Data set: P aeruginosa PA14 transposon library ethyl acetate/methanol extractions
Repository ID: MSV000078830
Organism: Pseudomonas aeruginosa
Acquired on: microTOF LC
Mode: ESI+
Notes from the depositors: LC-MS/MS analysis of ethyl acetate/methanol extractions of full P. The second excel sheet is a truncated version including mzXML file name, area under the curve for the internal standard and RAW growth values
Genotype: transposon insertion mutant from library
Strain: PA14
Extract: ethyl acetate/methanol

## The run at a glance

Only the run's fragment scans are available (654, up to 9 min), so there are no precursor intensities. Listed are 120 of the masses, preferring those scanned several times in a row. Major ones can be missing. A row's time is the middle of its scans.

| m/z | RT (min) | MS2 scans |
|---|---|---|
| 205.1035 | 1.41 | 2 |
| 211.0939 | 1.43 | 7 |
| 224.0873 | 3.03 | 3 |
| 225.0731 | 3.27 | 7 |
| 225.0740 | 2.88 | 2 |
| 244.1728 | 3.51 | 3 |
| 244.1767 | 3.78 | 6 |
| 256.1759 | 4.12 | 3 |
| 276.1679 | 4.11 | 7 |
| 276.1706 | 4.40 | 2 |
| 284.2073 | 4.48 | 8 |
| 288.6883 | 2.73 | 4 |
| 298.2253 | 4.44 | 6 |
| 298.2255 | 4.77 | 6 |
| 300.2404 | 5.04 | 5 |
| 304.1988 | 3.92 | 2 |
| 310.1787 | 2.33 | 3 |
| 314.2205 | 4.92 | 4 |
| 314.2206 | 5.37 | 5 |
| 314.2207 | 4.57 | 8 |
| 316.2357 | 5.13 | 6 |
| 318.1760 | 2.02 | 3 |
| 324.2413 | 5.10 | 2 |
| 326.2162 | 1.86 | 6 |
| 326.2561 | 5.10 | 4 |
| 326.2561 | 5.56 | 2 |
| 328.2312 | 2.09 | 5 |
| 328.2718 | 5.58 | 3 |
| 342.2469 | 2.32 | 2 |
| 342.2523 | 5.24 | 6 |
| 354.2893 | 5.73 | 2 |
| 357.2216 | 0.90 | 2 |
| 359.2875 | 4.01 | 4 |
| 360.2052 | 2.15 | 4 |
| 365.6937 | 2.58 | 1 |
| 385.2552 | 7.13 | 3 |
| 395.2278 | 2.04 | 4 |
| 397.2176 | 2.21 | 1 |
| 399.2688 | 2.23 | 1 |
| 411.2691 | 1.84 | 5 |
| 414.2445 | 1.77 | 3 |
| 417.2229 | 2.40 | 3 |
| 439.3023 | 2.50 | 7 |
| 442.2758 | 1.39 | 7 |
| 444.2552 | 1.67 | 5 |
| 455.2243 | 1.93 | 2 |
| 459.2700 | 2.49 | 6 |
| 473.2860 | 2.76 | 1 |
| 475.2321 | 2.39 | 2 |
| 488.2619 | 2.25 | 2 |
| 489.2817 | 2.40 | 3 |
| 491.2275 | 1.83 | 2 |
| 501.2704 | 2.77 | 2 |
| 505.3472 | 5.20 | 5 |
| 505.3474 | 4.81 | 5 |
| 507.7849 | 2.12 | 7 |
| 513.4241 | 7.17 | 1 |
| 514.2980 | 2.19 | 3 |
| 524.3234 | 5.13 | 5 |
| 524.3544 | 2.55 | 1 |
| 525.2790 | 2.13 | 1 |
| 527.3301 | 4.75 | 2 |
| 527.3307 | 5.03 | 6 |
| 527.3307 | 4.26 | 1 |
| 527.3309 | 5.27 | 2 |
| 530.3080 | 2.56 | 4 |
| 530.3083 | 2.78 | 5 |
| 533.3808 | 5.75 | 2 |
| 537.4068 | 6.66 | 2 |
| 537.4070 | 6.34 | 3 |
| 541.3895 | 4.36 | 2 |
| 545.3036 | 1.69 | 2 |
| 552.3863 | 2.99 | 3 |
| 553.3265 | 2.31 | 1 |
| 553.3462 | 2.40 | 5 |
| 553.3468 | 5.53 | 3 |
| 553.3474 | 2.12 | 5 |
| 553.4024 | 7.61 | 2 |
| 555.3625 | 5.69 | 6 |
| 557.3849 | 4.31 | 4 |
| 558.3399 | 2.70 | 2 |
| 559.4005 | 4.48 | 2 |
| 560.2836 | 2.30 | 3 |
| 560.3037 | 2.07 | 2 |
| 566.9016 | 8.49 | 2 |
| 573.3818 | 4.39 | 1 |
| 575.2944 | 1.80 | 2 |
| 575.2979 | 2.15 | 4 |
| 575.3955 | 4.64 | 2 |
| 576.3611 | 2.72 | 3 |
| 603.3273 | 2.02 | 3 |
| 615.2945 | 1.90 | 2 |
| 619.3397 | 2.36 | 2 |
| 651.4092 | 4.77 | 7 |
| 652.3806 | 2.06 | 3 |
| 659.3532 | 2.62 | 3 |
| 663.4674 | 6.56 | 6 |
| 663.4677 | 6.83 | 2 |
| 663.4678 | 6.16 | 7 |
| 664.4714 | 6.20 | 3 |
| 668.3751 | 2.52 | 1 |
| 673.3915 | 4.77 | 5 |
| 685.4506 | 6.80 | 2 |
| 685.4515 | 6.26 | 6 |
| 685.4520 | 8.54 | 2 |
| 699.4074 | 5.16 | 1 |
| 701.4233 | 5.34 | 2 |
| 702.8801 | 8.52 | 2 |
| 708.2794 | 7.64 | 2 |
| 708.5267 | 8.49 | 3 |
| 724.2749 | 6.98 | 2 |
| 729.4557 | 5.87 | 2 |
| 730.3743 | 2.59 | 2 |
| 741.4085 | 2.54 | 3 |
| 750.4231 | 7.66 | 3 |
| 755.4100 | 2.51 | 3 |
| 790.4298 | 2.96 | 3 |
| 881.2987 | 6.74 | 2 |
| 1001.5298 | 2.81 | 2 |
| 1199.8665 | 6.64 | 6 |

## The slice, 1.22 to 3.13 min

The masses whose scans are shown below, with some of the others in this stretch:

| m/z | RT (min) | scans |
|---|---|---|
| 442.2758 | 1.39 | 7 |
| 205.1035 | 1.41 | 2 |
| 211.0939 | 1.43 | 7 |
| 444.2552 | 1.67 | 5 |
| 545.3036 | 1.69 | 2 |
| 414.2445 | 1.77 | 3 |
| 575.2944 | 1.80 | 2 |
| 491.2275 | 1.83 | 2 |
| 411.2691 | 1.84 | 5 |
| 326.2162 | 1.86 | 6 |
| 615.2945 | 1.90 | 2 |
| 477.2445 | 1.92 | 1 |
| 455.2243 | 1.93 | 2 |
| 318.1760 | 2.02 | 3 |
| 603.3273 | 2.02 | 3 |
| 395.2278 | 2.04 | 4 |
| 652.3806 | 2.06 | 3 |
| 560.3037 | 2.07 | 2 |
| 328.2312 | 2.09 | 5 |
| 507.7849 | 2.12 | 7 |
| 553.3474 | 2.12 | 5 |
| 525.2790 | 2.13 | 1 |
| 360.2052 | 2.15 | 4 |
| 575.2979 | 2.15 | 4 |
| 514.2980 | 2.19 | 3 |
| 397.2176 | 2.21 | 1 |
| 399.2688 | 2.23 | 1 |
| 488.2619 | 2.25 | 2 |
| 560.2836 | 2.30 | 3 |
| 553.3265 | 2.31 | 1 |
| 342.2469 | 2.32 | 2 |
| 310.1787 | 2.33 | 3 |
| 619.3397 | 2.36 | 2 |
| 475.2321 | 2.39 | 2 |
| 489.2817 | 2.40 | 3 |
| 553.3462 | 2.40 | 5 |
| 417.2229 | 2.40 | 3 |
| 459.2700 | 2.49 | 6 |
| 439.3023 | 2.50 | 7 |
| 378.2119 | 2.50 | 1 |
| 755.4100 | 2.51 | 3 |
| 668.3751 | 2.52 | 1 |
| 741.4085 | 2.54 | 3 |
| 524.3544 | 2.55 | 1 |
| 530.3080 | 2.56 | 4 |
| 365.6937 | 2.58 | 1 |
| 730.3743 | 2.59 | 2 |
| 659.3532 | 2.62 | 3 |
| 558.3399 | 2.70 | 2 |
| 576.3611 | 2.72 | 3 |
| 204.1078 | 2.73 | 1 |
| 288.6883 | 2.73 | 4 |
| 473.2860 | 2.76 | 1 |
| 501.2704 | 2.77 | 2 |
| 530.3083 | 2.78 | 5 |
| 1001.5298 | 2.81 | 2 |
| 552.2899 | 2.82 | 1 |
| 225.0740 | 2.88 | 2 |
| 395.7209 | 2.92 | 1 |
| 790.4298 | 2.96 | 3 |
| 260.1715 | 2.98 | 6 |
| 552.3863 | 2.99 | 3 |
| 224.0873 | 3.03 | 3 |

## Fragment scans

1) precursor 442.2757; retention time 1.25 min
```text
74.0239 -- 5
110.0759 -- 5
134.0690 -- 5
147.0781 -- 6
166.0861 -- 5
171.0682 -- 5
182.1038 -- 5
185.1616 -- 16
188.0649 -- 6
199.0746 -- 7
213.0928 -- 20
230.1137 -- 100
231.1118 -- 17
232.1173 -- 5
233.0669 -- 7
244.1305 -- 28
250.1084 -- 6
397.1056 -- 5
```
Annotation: Tentative composition C25H36N3O4+. The call may need more than this one scan.
Fragment ions:
- 74.0239 = C2H4NO2+
- 147.0781 = C5H11N2O3+
- 166.0861 = C9H12NO2+
- 188.0649 = C6H10N3O4+
- 199.0746 = C13H11O2+
- 213.0928 = C14H13O2+
- 230.1137 = C9H16N3O4+
- 231.1118 = C13H15N2O2+
- 250.1084 = C13H16NO4+

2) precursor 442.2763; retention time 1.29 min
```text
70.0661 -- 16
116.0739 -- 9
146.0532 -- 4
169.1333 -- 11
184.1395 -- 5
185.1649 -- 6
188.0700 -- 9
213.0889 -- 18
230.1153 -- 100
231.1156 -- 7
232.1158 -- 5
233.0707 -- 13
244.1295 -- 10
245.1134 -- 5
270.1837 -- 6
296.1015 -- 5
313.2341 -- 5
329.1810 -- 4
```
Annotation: Tentative composition C25H36N3O4+. The call may need more than this one scan.
Fragment ions:
- 70.0661 = C4H8N+
- 169.1333 = C9H17N2O+
- 185.1649 = C10H21N2O+
- 188.0700 = C11H10NO2+
- 231.1156 = C18H15+
- 233.0707 = C15H9N2O+
- 244.1295 = C10H18N3O4+

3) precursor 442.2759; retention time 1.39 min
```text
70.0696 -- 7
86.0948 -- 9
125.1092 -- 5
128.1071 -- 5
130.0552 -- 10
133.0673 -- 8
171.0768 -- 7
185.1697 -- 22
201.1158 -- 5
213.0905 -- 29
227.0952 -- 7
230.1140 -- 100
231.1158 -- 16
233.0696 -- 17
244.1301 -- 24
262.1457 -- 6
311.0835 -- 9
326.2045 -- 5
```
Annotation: Tentative composition C25H36N3O4+. The call may need more than this one scan.
Fragment ions:
- 86.0948 = C5H12N+
- 125.1092 = C7H13N2+
- 128.1071 = C7H14NO+
- 171.0768 = C7H11N2O3+
- 213.0905 = C14H13O2+
- 230.1140 = C9H16N3O4+
- 233.0696 = C15H9N2O+
- 244.1301 = C10H18N3O4+
- 262.1457 = C15H20NO3+
- 326.2045 = C16H28N3O4+

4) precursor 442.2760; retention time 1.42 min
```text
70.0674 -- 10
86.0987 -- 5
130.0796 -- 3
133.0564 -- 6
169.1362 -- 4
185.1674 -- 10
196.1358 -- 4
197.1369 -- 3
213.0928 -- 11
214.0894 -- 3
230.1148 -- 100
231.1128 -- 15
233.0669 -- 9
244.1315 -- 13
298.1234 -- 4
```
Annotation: Tentative composition C25H36N3O4+. The call may need more than this one scan.
Fragment ions:
- 213.0928 = C14H13O2+
- 231.1128 = C13H15N2O2+

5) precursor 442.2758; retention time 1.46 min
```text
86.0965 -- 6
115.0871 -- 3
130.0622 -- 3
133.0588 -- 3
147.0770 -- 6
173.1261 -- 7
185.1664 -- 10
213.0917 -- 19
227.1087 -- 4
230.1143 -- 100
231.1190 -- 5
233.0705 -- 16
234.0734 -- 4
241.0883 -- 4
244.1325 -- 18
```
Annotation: Tentative composition C25H36N3O4+. The call may need more than this one scan.
Fragment ions:
- 86.0965 = C5H12N+
- 147.0770 = C5H11N2O3+
- 185.1664 = C10H21N2O+
- 213.0917 = C14H13O2+
- 227.1087 = C15H15O2+
- 230.1143 = C9H16N3O4+
- 233.0705 = C15H9N2O+
- 244.1325 = C15H18NO2+

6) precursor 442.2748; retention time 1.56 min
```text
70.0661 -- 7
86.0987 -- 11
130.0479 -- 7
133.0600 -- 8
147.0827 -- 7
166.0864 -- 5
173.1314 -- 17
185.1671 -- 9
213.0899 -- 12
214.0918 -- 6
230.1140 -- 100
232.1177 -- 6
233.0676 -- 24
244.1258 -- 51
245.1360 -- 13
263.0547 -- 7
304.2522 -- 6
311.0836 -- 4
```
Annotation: Tentative composition C25H36N3O4+. The call may need more than this one scan.
Fragment ions:
- 70.0661 = C4H8N+
- 130.0479 = C5H8NO3+
- 133.0600 = C4H9N2O3+
- 166.0864 = C9H12NO2+
- 173.1314 = C13H17+
- 213.0899 = C14H13O2+
- 230.1140 = C9H16N3O4+

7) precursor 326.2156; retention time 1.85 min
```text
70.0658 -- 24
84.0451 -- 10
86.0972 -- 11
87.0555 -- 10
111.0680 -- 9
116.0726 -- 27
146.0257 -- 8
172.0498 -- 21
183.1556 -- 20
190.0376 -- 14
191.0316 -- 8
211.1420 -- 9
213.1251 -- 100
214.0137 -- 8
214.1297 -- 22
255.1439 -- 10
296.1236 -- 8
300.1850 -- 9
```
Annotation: Tentative composition C21H28NO2+. This scan alone may not settle the call.
Fragment ions:
- 70.0658 = C4H8N+
- 84.0451 = C4H6NO+
- 86.0972 = C5H12N+
- 213.1251 = C15H17O+

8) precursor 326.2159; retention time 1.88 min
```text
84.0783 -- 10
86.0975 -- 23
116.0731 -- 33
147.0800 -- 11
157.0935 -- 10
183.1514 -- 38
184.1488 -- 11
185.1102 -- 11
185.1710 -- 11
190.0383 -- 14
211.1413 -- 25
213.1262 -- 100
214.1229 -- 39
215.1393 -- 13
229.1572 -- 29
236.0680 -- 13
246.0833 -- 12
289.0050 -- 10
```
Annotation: Tentative composition C21H28NO2+. This scan alone may not settle the call.
Fragment ions:
- 86.0975 = C5H12N+
- 147.0800 = C10H11O+
- 213.1262 = C15H17O+
- 214.1229 = C14H16NO+
- 229.1572 = C16H21O+

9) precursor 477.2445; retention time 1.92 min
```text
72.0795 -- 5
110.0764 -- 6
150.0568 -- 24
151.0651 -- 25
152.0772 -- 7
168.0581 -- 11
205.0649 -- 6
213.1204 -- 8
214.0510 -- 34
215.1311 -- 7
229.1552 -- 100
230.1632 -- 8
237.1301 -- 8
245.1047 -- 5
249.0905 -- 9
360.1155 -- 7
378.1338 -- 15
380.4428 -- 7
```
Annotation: Tentative composition C20H37N4O7S+. This scan alone may not settle the call.
Fragment ions:
- 72.0795 = C4H10N+
- 168.0581 = C7H10N3S+
- 213.1204 = C5H17N4O5+
- 229.1552 = C11H21N2O3+
- 230.1632 = C14H20N3+
- 378.1338 = C14H24N3O7S+

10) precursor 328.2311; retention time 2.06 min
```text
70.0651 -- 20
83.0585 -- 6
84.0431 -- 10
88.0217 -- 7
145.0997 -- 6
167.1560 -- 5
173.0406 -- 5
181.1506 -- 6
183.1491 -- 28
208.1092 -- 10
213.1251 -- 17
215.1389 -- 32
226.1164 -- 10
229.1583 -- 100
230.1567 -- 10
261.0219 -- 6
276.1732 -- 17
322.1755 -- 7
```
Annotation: Tentative composition C14H34NO7+. The call may need more than this one scan. Much of the strong signal is not assigned to this ion.

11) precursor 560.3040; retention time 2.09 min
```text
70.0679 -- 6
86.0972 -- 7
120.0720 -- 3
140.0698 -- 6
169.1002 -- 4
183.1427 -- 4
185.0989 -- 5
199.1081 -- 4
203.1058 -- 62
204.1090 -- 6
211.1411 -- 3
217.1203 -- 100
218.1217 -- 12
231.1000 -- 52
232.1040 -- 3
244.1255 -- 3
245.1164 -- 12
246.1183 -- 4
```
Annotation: Tentative composition C23H42N7O9+. The call may need more than this one scan.
Fragment ions:
- 86.0972 = C5H12N+
- 140.0698 = C7H10NO2+
- 169.1002 = C13H13+
- 199.1081 = C9H15N2O3+

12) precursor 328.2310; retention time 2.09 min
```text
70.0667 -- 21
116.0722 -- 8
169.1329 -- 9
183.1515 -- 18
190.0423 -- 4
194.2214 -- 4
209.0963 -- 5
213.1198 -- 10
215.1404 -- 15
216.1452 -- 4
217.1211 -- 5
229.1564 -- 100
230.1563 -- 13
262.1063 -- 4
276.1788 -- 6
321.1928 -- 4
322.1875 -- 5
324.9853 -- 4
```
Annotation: Tentative composition C14H34NO7+. The call may need more than this one scan. Much of the strong signal is not assigned to this ion.

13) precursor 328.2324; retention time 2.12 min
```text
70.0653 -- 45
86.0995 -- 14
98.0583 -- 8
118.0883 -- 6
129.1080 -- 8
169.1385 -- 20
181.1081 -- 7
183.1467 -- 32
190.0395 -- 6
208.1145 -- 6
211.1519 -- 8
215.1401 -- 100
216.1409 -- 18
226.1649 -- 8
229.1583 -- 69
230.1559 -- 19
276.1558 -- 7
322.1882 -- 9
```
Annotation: Tentative composition C14H34NO7+. The call may need more than this one scan. Much of the strong signal is not assigned to this ion.

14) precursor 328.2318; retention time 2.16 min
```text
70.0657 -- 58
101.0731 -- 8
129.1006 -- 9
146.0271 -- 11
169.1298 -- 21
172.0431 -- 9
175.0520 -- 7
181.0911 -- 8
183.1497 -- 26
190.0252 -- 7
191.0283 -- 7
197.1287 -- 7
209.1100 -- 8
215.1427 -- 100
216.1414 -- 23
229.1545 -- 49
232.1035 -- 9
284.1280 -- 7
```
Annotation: Tentative composition C14H34NO7+. The call may need more than this one scan. Much of the strong signal is not assigned to this ion.

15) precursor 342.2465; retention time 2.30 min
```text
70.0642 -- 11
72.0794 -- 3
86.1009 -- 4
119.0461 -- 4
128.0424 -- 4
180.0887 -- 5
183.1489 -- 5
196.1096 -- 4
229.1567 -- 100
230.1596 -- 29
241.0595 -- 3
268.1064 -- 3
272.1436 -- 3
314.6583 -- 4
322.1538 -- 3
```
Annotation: Tentative composition C22H32NO2+. This scan alone may not settle the call.
Fragment ions:
- 70.0642 = C4H8N+
- 229.1567 = C16H21O+

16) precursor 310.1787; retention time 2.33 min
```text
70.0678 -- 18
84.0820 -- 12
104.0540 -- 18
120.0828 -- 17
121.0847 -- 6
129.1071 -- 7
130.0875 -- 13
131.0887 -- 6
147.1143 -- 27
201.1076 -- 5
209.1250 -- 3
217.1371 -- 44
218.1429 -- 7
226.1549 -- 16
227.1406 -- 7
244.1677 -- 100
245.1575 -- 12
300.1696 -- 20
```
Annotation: Tentative composition C15H24N3O4+. The call may need more than this one scan.
Fragment ions:
- 84.0820 = C5H10N+
- 130.0875 = C6H12NO2+
- 147.1143 = C6H15N2O2+
- 226.1549 = C11H20N3O2+
- 227.1406 = C11H19N2O3+
- 244.1677 = C11H22N3O3+
Candidates for C15H23N3O4 [M+H]+, with the chance of each:
- Pro-Pro-Pro, O=C(O)C1CCCN1C(=O)C1CCCN1C(=O)C1CCCN1, p=41%
- none of these, p=59%

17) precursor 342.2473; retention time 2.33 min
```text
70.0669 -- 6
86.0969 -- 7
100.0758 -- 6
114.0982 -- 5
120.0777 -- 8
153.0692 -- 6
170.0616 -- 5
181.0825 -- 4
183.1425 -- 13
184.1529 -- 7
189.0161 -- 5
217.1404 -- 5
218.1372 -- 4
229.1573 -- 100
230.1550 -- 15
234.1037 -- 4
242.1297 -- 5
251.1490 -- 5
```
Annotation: Tentative composition C22H32NO2+. This scan alone may not settle the call.
Fragment ions:
- 70.0669 = C4H8N+
- 86.0969 = C5H12N+
- 100.0758 = C5H10NO+
- 153.0692 = C12H9+
- 170.0616 = C11H8NO+
- 229.1573 = C16H21O+
- 230.1550 = C15H20NO+

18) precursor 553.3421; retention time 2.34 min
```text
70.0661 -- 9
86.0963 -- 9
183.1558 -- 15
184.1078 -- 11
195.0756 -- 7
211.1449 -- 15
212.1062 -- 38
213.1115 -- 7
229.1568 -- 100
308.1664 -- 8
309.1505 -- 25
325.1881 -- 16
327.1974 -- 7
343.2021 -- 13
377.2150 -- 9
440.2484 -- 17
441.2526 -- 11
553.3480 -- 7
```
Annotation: Tentative composition C26H45N6O7+. This scan alone may not settle the call.
Fragment ions:
- 70.0661 = C4H8N+
- 86.0963 = C5H12N+
- 184.1078 = C8H14N3O2+
- 195.0756 = C9H11N2O3+
- 211.1449 = C11H19N2O2+
- 212.1062 = C14H14NO+
- 309.1505 = C9H21N6O6+
- 325.1881 = C15H25N4O4+
- 440.2484 = C20H34N5O6+
- 441.2526 = C24H33N4O4+
Candidates for C26H44N6O7 [M+H]+, with the chance of each:
- CC(C)CC(N)C(=O)N1CCCC1C(=O)NC(C(=O)N1CCCC1C(=O)NC(CCC(N)=O)C(=O)O)C(C)C, p=26%
- CCC(C)C(N)C(=O)N1CCCC1C(=O)NC(C(=O)N1CCCC1C(=O)NC(CCC(N)=O)C(=O)O)C(C)C (in silico), p=3%
- none of these, p=71%

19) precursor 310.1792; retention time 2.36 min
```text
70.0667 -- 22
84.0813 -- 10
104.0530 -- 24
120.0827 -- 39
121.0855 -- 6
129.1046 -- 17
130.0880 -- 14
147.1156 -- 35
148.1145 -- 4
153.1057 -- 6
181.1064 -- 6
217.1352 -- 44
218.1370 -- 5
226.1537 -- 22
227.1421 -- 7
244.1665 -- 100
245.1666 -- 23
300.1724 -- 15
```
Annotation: Tentative composition C15H24N3O4+. The call may need more than this one scan.
Fragment ions:
- 70.0667 = C4H8N+
- 84.0813 = C5H10N+
- 130.0880 = C6H12NO2+
- 147.1156 = C11H15+
- 217.1352 = C13H17N2O+
- 226.1537 = C11H20N3O2+
- 244.1665 = C11H22N3O3+
Candidates for C15H23N3O4 [M+H]+, with the chance of each:
- Pro-Pro-Pro, O=C(O)C1CCCN1C(=O)C1CCCN1C(=O)C1CCCN1, p=41%
- none of these, p=59%

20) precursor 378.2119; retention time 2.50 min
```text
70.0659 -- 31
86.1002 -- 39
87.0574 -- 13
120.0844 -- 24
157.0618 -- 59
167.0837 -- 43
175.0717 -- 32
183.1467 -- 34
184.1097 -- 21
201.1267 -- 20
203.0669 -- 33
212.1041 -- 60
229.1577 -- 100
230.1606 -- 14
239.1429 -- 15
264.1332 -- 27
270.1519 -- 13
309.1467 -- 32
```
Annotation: Tentative composition C17H32NO8+. The call may need more than this one scan.
Fragment ions:
- 167.0837 = C13H11+
- 201.1267 = C14H17O+
- 229.1577 = C16H21O+
- 270.1519 = C10H24NO7+

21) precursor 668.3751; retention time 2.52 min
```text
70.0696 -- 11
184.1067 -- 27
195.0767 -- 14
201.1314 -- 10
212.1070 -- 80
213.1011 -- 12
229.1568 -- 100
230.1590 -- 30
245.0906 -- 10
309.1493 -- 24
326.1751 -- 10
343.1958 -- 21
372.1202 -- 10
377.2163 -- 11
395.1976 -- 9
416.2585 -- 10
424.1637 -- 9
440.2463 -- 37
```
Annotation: Tentative composition C29H50N9O9+. This scan alone may not settle the call.
Fragment ions:
- 195.0767 = C9H11N2O3+
- 212.1070 = C14H14NO+
- 213.1011 = C13H13N2O+

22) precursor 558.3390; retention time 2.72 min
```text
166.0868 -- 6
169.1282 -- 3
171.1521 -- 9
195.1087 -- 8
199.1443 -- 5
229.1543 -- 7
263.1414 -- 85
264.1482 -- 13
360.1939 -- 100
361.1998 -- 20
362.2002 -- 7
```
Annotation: Tentative composition C28H44N7O5+. This ion alone may not settle the call.
Fragment ions:
- 166.0868 = C9H12NO2+
- 195.1087 = C5H15N4O4+
- 199.1443 = C10H19N2O2+
- 229.1543 = C11H21N2O3+
- 360.1939 = C19H26N3O4+

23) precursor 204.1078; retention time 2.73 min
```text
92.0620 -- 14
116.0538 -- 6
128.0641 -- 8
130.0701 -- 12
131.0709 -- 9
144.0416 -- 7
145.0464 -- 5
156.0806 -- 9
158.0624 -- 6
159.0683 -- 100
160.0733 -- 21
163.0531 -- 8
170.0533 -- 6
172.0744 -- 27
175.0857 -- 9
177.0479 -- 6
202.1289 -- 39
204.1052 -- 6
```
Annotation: Likely calcium adduct ion: CaC11H18N+. This scan alone may not settle the call.

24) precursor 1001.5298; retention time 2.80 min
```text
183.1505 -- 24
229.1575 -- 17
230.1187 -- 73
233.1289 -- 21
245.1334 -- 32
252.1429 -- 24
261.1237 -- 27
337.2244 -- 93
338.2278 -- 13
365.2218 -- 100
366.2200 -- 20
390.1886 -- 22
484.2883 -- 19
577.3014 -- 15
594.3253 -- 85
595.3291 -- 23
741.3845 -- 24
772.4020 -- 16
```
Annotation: Tentative composition C47H73N10O14+. The call may need more than this one scan.
Fragment ions:
- 183.1505 = C10H19N2O+
- 229.1575 = C16H21O+
- 233.1289 = C13H17N2O2+
Candidates for C47H72N10O14 [M+H]+, with the chance of each:
- CC(C)CC(NC(=O)C(NC(=O)C1CCCN1C(=O)C(CCC(=O)O)NC(=O)C(CCC(N)=O)NC(=O)C(N)Cc1ccc(O)cc1)C(C)C)C(=O)NCC(=O)N1CCCC1C(=O)NC(C(=O)O)C(C)C, p=19%
- none of these, p=81%

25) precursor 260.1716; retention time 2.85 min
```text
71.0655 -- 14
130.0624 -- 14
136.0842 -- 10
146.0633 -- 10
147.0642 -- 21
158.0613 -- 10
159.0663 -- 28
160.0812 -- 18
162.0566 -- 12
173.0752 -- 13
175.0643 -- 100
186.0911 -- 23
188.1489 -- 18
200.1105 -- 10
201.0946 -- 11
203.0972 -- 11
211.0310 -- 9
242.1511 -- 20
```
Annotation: Likely calcium adduct ion: CaC15H26N+. This scan alone may not settle the call.

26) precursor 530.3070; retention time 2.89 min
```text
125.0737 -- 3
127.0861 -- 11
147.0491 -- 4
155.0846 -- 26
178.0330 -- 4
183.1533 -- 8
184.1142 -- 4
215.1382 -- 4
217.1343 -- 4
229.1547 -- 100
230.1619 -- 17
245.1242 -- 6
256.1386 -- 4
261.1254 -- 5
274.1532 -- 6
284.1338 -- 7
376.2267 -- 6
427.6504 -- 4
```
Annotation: [M+H]+ of C27H39N5O6; a weak lead is CCC(C)C(NC(=O)C1CCCN1C(=O)CNC(=O)C1CCCN1C(=O)C(N)Cc1ccccc1)C(=O)O or something close to it. Class: Polypeptides.
Fragment ions:
- 127.0861 = C6H11N2O+
- 155.0846 = C12H11+
- 229.1547 = C11H21N2O3+
- 230.1619 = C9H20N5O2+
- 245.1242 = C9H17N4O4+
- 284.1338 = C11H18N5O4+
Candidates for C27H39N5O6 [M+H]+, with the chance of each:
- CCC(C)C(NC(=O)C1CCCN1C(=O)CNC(=O)C1CCCN1C(=O)C(N)Cc1ccccc1)C(=O)O, p=36%
- CC(C)CC(NC(=O)C1CCCN1C(=O)CNC(=O)C1CCCN1C(=O)C(N)Cc1ccccc1)C(=O)O (in silico), p=8%
- CCC(C)C(NC(=O)C1CCCN1C(=O)C(Cc1ccccc1)NC(=O)C1CCCN1C(=O)CN)C(=O)O, p=4%
- none of these, p=52%

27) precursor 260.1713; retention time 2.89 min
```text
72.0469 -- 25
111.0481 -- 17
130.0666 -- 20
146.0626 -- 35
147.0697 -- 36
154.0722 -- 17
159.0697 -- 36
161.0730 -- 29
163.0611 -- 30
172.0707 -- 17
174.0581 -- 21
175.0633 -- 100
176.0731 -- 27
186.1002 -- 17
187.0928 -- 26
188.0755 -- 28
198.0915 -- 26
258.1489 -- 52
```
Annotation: Likely calcium adduct ion: CaC15H26N+. This scan alone may not settle the call.

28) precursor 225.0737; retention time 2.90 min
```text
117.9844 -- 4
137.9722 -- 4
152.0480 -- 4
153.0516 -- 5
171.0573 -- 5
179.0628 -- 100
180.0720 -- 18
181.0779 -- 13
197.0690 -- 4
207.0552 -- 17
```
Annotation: Likely calcium adduct ion: CaC9H17N2S+.

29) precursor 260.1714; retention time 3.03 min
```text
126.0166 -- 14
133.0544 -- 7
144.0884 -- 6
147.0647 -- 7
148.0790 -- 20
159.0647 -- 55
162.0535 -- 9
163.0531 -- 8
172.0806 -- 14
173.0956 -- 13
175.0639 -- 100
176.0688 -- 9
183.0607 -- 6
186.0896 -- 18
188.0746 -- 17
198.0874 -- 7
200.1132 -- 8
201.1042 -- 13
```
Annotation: Likely calcium adduct ion: CaC15H26N+. This scan alone may not settle the call.

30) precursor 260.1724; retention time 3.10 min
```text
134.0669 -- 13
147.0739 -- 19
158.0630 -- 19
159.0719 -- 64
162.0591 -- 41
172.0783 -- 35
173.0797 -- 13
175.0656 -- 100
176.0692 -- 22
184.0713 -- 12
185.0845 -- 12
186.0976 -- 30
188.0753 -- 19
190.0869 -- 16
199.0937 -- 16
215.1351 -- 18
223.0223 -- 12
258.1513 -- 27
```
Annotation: Likely calcium adduct ion: CaC15H26N+. This scan alone may not settle the call.

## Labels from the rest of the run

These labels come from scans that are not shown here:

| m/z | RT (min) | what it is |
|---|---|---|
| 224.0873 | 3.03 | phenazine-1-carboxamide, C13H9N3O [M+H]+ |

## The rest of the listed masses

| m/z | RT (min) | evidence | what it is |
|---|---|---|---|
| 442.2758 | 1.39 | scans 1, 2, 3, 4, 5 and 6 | tentatively C25H36N3O4+ |
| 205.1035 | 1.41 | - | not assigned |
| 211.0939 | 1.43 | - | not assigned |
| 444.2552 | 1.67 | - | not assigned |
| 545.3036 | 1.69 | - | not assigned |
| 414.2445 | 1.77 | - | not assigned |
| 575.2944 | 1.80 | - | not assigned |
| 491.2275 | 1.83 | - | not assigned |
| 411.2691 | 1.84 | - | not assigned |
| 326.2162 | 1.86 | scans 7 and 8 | tentatively C21H28NO2+ |
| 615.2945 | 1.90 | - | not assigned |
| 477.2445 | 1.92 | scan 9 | tentatively C20H37N4O7S+ |
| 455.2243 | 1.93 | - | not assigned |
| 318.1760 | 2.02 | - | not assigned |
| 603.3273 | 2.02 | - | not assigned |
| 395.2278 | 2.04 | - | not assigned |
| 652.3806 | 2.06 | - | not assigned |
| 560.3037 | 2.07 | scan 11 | tentatively C23H42N7O9+ |
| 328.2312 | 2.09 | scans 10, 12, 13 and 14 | tentatively C14H34NO7+ (the spectrum may be mixed) |
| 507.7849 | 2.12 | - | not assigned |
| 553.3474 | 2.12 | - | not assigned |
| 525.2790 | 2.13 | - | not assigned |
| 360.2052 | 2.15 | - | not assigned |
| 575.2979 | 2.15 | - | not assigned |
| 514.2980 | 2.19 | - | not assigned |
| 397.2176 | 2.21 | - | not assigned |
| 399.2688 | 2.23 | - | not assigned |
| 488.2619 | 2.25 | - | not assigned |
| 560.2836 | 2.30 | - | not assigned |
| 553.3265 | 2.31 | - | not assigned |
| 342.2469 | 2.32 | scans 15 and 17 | tentatively C22H32NO2+ |
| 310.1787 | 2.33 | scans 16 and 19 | tentatively C15H24N3O4+ |
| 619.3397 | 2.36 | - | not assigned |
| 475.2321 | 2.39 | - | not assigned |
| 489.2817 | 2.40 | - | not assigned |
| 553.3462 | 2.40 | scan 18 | tentatively C26H45N6O7+ |
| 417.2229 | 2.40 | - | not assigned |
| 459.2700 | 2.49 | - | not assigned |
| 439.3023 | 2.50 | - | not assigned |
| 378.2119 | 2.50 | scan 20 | tentatively C17H32NO8+ |
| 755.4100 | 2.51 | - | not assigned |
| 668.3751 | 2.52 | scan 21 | tentatively C29H50N9O9+ |
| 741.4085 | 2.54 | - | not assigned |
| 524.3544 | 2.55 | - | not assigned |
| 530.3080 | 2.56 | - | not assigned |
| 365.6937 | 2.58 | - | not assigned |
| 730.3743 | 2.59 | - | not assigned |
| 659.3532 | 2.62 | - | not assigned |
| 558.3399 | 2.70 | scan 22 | tentatively C28H44N7O5+ |
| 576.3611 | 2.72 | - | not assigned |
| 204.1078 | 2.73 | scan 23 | probably a calcium adduct ion |
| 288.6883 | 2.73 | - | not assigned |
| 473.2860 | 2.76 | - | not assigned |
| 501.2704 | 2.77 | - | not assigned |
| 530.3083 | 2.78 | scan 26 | tentatively CCC(C)C(NC(=O)C1CCCN1C(=O)CNC(=O)C1CCCN1C(=O)C(N)Cc1ccccc1)C(=O)O or an isomer, C27H39N5O6 [M+H]+ |
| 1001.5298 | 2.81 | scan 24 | tentatively C47H73N10O14+ |
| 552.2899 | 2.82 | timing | probably [M+Na]+ of the molecule that gives 530.3083 (C27H39N5O6) |
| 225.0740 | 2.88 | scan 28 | probably a calcium adduct ion |
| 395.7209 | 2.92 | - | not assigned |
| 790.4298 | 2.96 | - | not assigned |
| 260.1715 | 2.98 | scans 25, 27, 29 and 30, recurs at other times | probably a calcium adduct ion (perhaps background, or a peak's tail) |
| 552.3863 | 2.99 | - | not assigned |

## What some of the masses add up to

- At 2.78 min, 2 masses probably come from one molecule, tentatively CCC(C)C(NC(=O)C1CCCN1C(=O)CNC(=O)C1CCCN1C(=O)C(N)Cc1ccccc1)C(=O)O or an isomer (C27H39N5O6): 530.3083 [M+H]+ and 552.2899 [M+Na]+.